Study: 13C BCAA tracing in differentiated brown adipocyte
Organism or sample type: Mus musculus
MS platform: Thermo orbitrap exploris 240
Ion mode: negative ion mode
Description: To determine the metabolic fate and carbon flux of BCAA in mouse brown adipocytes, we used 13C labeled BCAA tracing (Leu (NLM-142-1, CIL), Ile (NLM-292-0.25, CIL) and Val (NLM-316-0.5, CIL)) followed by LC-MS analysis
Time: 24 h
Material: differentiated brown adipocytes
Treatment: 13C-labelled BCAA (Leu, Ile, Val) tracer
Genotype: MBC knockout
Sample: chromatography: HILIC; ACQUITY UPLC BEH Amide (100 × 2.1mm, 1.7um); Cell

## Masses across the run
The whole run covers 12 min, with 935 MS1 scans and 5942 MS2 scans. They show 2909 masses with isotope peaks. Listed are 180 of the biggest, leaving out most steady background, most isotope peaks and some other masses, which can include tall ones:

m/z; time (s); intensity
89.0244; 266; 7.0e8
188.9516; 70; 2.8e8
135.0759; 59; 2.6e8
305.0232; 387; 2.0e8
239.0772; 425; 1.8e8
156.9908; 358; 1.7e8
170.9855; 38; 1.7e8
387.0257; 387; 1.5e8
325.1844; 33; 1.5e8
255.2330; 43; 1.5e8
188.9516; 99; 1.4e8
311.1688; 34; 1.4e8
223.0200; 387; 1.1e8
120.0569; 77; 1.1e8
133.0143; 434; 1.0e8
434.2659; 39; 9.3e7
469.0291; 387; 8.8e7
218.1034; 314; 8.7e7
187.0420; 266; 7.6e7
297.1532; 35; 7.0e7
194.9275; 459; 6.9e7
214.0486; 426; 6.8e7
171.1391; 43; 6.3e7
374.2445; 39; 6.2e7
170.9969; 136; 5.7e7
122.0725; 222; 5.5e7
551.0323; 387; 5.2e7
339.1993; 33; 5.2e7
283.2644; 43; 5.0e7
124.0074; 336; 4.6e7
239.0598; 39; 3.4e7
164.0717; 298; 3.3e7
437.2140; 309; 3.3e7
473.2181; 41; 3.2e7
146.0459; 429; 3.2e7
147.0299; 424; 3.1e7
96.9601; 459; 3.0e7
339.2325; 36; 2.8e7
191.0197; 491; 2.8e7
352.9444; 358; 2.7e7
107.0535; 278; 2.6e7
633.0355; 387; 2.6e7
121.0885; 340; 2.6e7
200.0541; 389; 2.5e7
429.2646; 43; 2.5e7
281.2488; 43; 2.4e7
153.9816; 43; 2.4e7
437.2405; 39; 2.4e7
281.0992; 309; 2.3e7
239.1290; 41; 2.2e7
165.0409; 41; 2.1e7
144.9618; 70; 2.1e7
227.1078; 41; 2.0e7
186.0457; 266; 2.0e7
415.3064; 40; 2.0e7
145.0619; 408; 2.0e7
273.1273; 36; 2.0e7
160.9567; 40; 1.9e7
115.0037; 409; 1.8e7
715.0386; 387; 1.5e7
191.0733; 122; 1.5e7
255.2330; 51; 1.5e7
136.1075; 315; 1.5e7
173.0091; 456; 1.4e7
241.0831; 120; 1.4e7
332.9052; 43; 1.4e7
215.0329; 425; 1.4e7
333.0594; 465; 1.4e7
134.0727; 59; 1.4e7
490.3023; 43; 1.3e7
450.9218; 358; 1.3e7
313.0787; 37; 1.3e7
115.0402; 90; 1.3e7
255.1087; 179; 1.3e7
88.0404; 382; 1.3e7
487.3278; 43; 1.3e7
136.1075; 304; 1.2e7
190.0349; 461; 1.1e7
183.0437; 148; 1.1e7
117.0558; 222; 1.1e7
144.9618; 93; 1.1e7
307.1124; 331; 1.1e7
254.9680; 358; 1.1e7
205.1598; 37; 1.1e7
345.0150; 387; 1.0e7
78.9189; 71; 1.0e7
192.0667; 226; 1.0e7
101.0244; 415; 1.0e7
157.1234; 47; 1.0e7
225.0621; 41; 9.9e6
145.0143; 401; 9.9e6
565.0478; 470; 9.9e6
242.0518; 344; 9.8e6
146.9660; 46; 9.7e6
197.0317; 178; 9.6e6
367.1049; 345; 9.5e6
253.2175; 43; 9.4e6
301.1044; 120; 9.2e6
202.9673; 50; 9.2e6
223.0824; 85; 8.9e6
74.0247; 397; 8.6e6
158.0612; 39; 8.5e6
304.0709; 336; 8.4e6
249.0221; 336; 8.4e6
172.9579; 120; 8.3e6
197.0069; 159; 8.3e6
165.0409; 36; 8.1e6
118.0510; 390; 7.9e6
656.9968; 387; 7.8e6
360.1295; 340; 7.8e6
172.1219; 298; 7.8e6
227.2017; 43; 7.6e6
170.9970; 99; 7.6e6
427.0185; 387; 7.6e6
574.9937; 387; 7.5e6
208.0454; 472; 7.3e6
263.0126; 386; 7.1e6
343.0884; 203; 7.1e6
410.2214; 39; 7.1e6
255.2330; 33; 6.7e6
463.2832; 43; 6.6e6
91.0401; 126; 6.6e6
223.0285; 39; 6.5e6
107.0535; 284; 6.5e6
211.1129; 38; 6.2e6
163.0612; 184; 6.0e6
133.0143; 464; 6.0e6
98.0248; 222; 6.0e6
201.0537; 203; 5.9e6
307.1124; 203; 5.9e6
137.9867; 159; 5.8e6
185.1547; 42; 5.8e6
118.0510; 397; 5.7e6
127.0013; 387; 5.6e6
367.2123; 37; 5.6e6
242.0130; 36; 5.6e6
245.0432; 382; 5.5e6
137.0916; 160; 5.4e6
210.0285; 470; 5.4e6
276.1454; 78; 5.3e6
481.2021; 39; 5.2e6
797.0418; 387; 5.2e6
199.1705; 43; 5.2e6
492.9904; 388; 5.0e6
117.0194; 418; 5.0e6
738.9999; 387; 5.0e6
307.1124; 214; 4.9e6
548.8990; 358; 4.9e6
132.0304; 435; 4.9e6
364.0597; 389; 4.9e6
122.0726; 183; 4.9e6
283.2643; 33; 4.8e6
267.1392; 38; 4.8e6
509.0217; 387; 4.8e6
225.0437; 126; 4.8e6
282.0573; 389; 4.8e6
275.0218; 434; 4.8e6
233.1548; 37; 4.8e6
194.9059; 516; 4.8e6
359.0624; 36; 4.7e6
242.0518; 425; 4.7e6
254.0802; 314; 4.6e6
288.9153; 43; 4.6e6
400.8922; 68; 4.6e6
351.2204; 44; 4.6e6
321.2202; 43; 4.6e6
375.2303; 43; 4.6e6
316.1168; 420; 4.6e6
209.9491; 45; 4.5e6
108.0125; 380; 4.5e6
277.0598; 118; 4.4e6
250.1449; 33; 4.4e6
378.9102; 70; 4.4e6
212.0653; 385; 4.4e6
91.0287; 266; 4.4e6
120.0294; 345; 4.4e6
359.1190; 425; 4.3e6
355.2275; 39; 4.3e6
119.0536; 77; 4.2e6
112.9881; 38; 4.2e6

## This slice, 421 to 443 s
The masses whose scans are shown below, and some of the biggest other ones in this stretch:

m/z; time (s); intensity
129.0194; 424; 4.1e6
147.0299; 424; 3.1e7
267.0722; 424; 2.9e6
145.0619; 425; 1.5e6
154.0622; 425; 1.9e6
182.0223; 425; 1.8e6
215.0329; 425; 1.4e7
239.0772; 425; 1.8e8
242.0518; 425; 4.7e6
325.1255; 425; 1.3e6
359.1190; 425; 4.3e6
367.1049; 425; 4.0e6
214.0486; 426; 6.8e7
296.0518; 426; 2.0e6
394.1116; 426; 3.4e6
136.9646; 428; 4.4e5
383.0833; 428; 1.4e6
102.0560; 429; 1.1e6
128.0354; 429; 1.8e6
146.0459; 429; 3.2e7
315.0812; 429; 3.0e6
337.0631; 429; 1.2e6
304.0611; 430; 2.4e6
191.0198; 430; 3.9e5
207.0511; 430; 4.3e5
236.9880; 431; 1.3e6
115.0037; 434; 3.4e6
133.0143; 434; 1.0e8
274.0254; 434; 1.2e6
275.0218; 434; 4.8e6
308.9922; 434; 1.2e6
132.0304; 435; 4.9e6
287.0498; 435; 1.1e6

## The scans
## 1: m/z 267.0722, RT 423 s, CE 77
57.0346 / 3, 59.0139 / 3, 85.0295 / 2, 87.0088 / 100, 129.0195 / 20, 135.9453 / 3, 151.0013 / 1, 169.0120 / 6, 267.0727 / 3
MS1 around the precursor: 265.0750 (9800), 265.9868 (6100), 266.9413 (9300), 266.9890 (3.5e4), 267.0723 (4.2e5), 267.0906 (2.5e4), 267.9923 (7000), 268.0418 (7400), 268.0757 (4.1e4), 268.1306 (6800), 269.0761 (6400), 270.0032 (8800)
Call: The ion is C9H15O9-. Confidence 1.00.
Peak formulas, by exact mass: 87.0088 = C3H3O3-; 129.0195 = C5H5O4-; 267.0727 = precursor

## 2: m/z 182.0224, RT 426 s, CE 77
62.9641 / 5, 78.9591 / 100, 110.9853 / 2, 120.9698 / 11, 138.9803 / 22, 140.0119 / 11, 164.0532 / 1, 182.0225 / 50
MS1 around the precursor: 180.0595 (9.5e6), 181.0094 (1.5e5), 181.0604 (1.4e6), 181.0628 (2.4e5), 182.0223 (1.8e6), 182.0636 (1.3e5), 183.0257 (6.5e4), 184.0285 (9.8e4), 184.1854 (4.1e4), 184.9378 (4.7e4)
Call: C4H9NO5P-; most likely C4H10NO5P as [M-H]-. No structure assigned. Confidence 0.99.
Candidates for C4H10NO5P [M-H]-, with the chance of each: 2-aminoethyl 2-oxoethyl hydrogen phosphate, NCCOP(=O)(O)OCC=O: 0.43; CC(=O)OP(=O)(O)OCCN (in silico): 0.09; not listed: 0.48
Peak formulas, by exact mass: 78.9591 = O3P-; 120.9698 = C2H2O4P- (loss of C2H7NO); 138.9803 = C2H4O5P- (loss of C2H5N); 140.0119 = C2H7NO4P- (loss of C2H2O); 182.0225 = precursor

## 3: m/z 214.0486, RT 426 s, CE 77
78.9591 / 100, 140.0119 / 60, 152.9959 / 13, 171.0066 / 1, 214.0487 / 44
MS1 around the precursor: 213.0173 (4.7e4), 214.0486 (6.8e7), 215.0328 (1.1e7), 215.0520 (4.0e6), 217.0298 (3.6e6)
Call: The ion is C5H13NO6P-. Confidence 1.00. Likely class: Glycerophospholipids.
Peak formulas, by exact mass: 78.9591 = O3P-; 140.0119 = C2H7NO4P- (loss of C3H6O2); 152.9959 = C3H6O5P- (loss of C2H7NO); 214.0487 = precursor

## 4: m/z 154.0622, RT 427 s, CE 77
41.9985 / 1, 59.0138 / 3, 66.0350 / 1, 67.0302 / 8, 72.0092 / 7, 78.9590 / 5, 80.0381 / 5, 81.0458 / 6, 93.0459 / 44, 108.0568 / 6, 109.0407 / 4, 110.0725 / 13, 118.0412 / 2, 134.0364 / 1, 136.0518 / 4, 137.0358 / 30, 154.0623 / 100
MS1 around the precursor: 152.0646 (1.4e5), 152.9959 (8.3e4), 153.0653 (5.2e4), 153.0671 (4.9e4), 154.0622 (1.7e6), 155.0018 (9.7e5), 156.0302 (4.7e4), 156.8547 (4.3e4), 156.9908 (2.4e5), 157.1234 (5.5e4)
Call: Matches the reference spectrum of histidine. Formula C6H9N3O2, ion [M-H]-, structure NC(Cc1cnc[nH]1)C(=O)O. No standard was run, so an isomer is possible. Belongs to Organic acids and derivatives > Carboxylic acids and derivatives.
Peak formulas, by exact mass: 41.9985 = CNO-; 66.0350 = C4H4N- (loss of C2H4N2O2); 67.0302 = C3H3N2- (loss of C3H5NO2); 72.0092 = C2H2NO2- (loss of C4H6N2); 80.0381 = C4H4N2-•; 81.0458 = C4H5N2- (*Cc1cnc[nH]1); 93.0459 = C5H5N2- (loss of CH3NO2); 108.0568 = C5H6N3- (loss of CH2O2); 109.0407 = C5H5N2O- (loss of CH3NO); 110.0725 = C5H8N3- (loss of CO2); 118.0412 = C6H4N3- (loss of 2 H2O); 136.0518 = C6H6N3O- (loss of H2O); 137.0358 = C6H5N2O2- (loss of NH3); 154.0623 = precursor

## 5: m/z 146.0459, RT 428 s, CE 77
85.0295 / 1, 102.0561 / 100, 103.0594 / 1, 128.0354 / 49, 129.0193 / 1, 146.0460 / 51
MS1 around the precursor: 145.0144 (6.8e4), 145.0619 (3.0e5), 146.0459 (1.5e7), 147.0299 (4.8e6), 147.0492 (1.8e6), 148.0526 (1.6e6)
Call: The ion is C5H8NO4-. Confidence 1.00. Likely class: Carboxylic acids and derivatives. May be an in-source fragment.
Peak formulas, by exact mass: 102.0561 = C4H8NO2- (loss of CO2); 128.0354 = C5H6NO3- (loss of H2O); 146.0460 = precursor

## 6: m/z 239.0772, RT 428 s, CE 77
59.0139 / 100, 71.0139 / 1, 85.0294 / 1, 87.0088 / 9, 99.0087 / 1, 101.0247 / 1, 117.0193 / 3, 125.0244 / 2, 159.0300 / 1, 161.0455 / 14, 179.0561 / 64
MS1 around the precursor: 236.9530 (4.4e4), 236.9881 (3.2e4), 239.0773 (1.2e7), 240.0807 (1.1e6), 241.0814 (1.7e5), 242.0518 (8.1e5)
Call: The ion is C8H15O8-. Confidence 1.00.
Peak formulas, by exact mass: 59.0139 = C2H3O2-; 87.0088 = C3H3O3-; 161.0455 = C6H9O5- (loss of C2H6O3); 179.0561 = C6H11O6- (loss of C2H4O2)

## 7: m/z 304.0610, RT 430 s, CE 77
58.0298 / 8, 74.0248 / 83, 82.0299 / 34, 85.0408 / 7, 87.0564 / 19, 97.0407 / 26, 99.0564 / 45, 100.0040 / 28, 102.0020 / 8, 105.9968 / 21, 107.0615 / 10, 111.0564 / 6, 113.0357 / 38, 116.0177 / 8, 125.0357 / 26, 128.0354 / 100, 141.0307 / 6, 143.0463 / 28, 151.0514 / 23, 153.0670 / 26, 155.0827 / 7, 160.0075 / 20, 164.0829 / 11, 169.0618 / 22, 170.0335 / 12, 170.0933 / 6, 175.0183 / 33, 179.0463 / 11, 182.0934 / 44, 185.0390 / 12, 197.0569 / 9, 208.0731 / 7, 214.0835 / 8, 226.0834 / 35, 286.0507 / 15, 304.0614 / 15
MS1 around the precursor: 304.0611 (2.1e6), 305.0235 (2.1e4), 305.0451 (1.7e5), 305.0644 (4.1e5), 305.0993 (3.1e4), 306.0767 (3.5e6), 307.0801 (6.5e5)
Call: C10H14N3O6S-; most likely C10H15N3O6S as [M-H]-. No structure assigned. Confidence 0.98.
Peak formulas, by exact mass: 58.0298 = C2H4NO-; 74.0248 = C2H4NO2-; 82.0299 = C4H4NO-; 85.0408 = C3H5N2O-; 87.0564 = C3H7N2O-; 97.0407 = C4H5N2O-; 99.0564 = C4H7N2O-; 100.0040 = C3H2NO3-; 102.0020 = C3H4NOS-; 105.9968 = C2H4NO2S-; 107.0615 = C6H7N2-; 111.0564 = C5H7N2O-; 113.0357 = C4H5N2O2-; 116.0177 = C4H6NOS-; 125.0357 = C5H5N2O2-; 128.0354 = C5H6NO3-; 141.0307 = C5H5N2O3-; 143.0463 = C5H7N2O3-; 151.0514 = C7H7N2O2-; 153.0670 = C7H9N2O2-; 155.0827 = C7H11N2O2-; 160.0075 = C5H6NO3S-; 164.0829 = C8H10N3O-; 169.0618 = C7H9N2O3-; 170.0335 = C6H6N2O4-•; 170.0933 = C7H12N3O2-; 175.0183 = C5H7N2O3S-; 179.0463 = C8H7N2O3-; 182.0934 = C8H12N3O2-; 185.0390 = C7H9N2O2S-; 197.0569 = C8H9N2O4-; 208.0731 = C9H10N3O3- (loss of CH4O3S); 214.0835 = C8H12N3O4- (loss of C2H2O2S); 226.0834 = C9H12N3O4- (loss of CH2O2S); 286.0507 = C10H12N3O5S- (loss of H2O); 304.0614 = precursor

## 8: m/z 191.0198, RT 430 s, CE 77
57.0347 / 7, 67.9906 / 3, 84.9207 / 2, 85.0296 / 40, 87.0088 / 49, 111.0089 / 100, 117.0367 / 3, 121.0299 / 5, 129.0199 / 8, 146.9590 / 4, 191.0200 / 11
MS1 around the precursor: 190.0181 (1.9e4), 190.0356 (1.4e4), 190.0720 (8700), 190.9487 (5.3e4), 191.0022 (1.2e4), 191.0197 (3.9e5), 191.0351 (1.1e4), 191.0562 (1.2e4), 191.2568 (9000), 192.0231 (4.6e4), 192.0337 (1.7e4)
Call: [M-H]-, C6H8O7, O=C(O)CC(O)(CC(=O)O)C(=O)O, Citric acid [level 2]. Compound class: Carboxylic acids and derivatives.
Peak formulas, by exact mass: 57.0347 = C3H5O-; 85.0296 = C4H5O2-; 87.0088 = C3H3O3-; 111.0089 = C5H3O3- (loss of CH4O4); 129.0199 = C5H5O4- (loss of CH2O3); 191.0200 = precursor

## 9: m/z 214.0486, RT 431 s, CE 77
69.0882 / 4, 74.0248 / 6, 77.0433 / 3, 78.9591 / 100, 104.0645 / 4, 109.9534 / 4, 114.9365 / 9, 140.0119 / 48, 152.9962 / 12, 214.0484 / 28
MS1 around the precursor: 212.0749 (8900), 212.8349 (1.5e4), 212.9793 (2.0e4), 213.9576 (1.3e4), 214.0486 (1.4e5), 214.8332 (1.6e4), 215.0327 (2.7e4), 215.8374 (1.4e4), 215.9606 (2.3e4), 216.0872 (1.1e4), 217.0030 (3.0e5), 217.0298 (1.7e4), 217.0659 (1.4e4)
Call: The ion is C5H13NO6P-. Confidence 1.00. Likely class: Glycerophospholipids.
Peak formulas, by exact mass: 74.0248 = C2H4NO2-; 78.9591 = O3P-; 140.0119 = C2H7NO4P- (loss of C3H6O2); 152.9962 = C3H6O5P- (loss of C2H7NO); 214.0484 = precursor

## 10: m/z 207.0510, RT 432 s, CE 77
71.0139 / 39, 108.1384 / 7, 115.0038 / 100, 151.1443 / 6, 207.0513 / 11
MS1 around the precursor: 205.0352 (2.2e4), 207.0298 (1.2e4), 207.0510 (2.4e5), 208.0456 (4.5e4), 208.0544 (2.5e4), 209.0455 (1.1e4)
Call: The ion is C7H11O7-. Confidence 0.99.
Peak formulas, by exact mass: 71.0139 = C3H3O2-; 115.0038 = C4H3O4- (loss of C3H8O3); 207.0513 = precursor

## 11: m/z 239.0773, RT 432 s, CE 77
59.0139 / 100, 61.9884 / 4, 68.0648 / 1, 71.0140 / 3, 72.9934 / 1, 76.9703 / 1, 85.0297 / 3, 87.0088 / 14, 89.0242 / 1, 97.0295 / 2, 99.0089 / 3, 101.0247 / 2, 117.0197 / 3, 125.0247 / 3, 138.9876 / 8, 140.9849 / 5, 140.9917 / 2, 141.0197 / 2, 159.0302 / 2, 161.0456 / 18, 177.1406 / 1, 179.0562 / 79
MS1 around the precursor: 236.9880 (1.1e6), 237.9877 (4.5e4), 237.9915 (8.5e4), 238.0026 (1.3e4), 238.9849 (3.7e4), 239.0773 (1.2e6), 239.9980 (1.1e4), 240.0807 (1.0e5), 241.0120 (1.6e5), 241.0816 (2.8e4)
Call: The ion is C8H15O8-. Confidence 1.00.
Peak formulas, by exact mass: 59.0139 = C2H3O2-; 87.0088 = C3H3O3-; 161.0456 = C6H9O5- (loss of C2H6O3); 179.0562 = C6H11O6- (loss of C2H4O2)

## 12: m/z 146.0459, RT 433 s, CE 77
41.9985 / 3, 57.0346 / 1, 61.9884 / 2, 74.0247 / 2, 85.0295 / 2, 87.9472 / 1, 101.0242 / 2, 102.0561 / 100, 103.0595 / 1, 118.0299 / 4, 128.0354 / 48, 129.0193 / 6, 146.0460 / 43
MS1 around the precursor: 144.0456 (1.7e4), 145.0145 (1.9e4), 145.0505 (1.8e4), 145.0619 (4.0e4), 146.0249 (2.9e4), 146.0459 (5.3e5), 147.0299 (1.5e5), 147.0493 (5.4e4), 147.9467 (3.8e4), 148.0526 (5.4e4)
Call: The ion is C5H8NO4-. Confidence 1.00. Likely class: Carboxylic acids and derivatives.
Peak formulas, by exact mass: 102.0561 = C4H8NO2- (loss of CO2); 128.0354 = C5H6NO3- (loss of H2O); 129.0193 = C5H5O4- (loss of NH3); 146.0460 = precursor

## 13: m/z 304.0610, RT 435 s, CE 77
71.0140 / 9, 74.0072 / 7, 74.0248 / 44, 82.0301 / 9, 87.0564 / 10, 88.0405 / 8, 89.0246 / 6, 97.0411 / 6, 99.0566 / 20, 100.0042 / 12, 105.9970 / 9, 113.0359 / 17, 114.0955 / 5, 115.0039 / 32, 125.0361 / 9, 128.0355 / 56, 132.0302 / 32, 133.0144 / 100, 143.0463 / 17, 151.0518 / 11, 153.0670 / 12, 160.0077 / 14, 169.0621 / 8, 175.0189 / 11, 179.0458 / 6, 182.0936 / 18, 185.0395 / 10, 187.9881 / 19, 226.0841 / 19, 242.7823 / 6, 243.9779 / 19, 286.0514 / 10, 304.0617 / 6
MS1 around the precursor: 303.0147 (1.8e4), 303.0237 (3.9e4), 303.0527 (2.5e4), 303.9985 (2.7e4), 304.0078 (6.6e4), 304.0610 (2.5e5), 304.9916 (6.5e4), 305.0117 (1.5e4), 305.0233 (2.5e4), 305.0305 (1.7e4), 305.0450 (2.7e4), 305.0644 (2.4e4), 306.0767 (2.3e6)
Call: C10H14N3O6S-; most likely C10H15N3O6S as [M-H]-. No structure assigned. Confidence 0.87. Likely class: Carboxylic acids and derivatives.
Peak formulas, by exact mass: 71.0140 = C3H3O2-; 74.0072 = C2H4NS-; 74.0248 = C2H4NO2-; 82.0301 = C4H4NO-; 87.0564 = C3H7N2O-; 88.0405 = C3H6NO2-; 89.0246 = C3H5O3-; 97.0411 = C4H5N2O-; 99.0566 = C4H7N2O-; 100.0042 = C3H2NO3-; 105.9970 = C2H4NO2S-; 113.0359 = C4H5N2O2-; 115.0039 = C4H3O4-; 125.0361 = C5H5N2O2-; 128.0355 = C5H6NO3-; 132.0302 = C4H6NO4-; 133.0144 = C4H5O5-; 143.0463 = C5H7N2O3-; 151.0518 = C7H7N2O2-; 153.0670 = C7H9N2O2-; 160.0077 = C5H6NO3S-; 169.0621 = C7H9N2O3-; 175.0189 = C5H7N2O3S-; 179.0458 = C8H7N2O3-; 182.0936 = C8H12N3O2-; 185.0395 = C7H9N2O2S-; 226.0841 = C9H12N3O4- (loss of CH2O2S); 286.0514 = C10H12N3O5S- (loss of H2O); 304.0617 = precursor

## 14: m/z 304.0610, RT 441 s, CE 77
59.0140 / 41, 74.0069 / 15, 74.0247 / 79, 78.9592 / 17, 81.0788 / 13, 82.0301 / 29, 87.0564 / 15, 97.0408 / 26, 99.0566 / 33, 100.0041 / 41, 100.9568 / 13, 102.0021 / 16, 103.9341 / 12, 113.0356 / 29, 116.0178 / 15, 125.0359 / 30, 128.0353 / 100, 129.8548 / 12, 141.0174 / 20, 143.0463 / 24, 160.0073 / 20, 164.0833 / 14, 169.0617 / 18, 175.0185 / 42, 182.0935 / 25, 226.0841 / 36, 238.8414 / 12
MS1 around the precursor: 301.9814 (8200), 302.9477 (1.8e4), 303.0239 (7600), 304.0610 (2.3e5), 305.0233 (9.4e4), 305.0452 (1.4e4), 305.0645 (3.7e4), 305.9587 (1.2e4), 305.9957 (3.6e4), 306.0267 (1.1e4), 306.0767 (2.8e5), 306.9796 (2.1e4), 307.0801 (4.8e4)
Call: C10H14N3O6S-; most likely C10H15N3O6S as [M-H]-. No structure assigned. Confidence 0.95. Likely class: Carboxylic acids and derivatives.
Peak formulas, by exact mass: 59.0140 = C2H3O2-; 74.0069 = C2H4NS-; 74.0247 = C2H4NO2-; 82.0301 = C4H4NO-; 87.0564 = C3H7N2O-; 97.0408 = C4H5N2O-; 99.0566 = C4H7N2O-; 100.0041 = C3H2NO3-; 102.0021 = C3H4NOS-; 113.0356 = C4H5N2O2-; 116.0178 = C4H6NOS-; 125.0359 = C5H5N2O2-; 128.0353 = C5H6NO3-; 141.0174 = C4H3N3O3-•; 143.0463 = C5H7N2O3-; 160.0073 = C5H6NO3S-; 164.0833 = C8H10N3O-; 169.0617 = C7H9N2O3-; 175.0185 = C5H7N2O3S-; 182.0935 = C8H12N3O2-; 226.0841 = C9H12N3O4- (loss of CH2O2S)

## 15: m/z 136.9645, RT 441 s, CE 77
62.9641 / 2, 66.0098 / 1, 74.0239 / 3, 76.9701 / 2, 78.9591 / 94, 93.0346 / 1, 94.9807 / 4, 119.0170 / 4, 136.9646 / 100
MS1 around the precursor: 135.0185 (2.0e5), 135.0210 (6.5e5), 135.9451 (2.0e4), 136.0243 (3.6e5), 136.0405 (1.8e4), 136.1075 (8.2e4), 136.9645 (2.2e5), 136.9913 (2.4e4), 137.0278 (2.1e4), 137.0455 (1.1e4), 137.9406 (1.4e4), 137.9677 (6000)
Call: Tentative composition C2H2O5P-. Confidence 0.72.
Candidates for C2H3O5P [M-H]-, with the chance of each: O=C1COP(=O)(O)O1 (in silico): 0.11; not listed: 0.89
Peak formulas, by exact mass: 78.9591 = O3P- (loss of C2H2O2); 136.9646 = precursor

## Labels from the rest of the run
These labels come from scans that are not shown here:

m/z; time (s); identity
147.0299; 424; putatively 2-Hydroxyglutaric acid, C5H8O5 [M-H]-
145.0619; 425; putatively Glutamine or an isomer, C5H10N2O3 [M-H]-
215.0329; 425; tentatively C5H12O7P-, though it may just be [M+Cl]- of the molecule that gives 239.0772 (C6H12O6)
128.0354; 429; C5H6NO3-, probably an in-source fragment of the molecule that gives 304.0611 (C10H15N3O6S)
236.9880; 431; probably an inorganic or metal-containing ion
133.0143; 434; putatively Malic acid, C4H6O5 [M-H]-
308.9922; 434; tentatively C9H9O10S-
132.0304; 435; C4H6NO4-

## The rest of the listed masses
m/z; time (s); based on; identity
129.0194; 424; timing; probably [M-H-H2O]- of the molecule that gives 147.0299 (putatively 2-Hydroxyglutaric acid)
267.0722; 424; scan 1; C9H15O9-
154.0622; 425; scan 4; putatively histidine, C6H9N3O2 [M-H]-
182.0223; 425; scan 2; probably C4H10NO5P [M-H]-
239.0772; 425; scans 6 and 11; C8H15O8-, which with 242.0518 and 359.1190 fits [M+CH3COO]- of C6H12O6
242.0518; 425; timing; probably [M+NO3]- of the molecule that gives 239.0772 (C6H12O6)
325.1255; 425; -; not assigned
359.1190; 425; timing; probably [2M-H]- of the molecule that gives 239.0772 (C6H12O6)
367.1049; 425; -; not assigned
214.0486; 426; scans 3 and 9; C5H13NO6P-
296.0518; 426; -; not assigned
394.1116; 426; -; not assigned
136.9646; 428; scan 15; tentatively C2H2O5P-
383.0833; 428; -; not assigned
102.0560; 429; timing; probably an in-source fragment of the molecule that gives 146.0459 (C5H9NO4)
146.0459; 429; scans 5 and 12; C5H8NO4-, which with 315.0812 and 102.0560 fits [M-H]- of C5H9NO4
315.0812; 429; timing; probably [2M+Na-2H]- of the molecule that gives 146.0459 (C5H9NO4)
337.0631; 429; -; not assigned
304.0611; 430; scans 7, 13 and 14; probably C10H15N3O6S [M-H]-
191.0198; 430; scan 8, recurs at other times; putatively Citric acid, C6H8O7 [M-H]- (perhaps background, or a peak's tail)
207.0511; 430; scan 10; C7H11O7-
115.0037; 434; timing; probably [M-H-H2O]- of the molecule that gives 133.0143 (putatively Malic acid)
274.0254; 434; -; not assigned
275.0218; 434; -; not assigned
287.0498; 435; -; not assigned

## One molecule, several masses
- At 424 s, 2 masses probably come from one molecule, putatively 2-Hydroxyglutaric acid (C5H8O5): 147.0299 [M-H]- and 129.0194 [M-H-H2O]-.
- At 425 s, 3 masses probably come from one molecule, C6H12O6: 239.0772 [M+CH3COO]-, 242.0518 [M+NO3]- and 359.1190 [2M-H]-.
- At 429 s, 3 masses probably come from one molecule, C5H9NO4: 146.0459 [M-H]-, 315.0812 [2M+Na-2H]- and 102.0560 fragment.
- At 430 s, 2 masses probably come from one molecule, C10H15N3O6S: 304.0611 [M-H]- and 128.0354 fragment.
- At 434 s, 2 masses probably come from one molecule, putatively Malic acid (C4H6O5): 133.0143 [M-H]- and 115.0037 [M-H-H2O]-.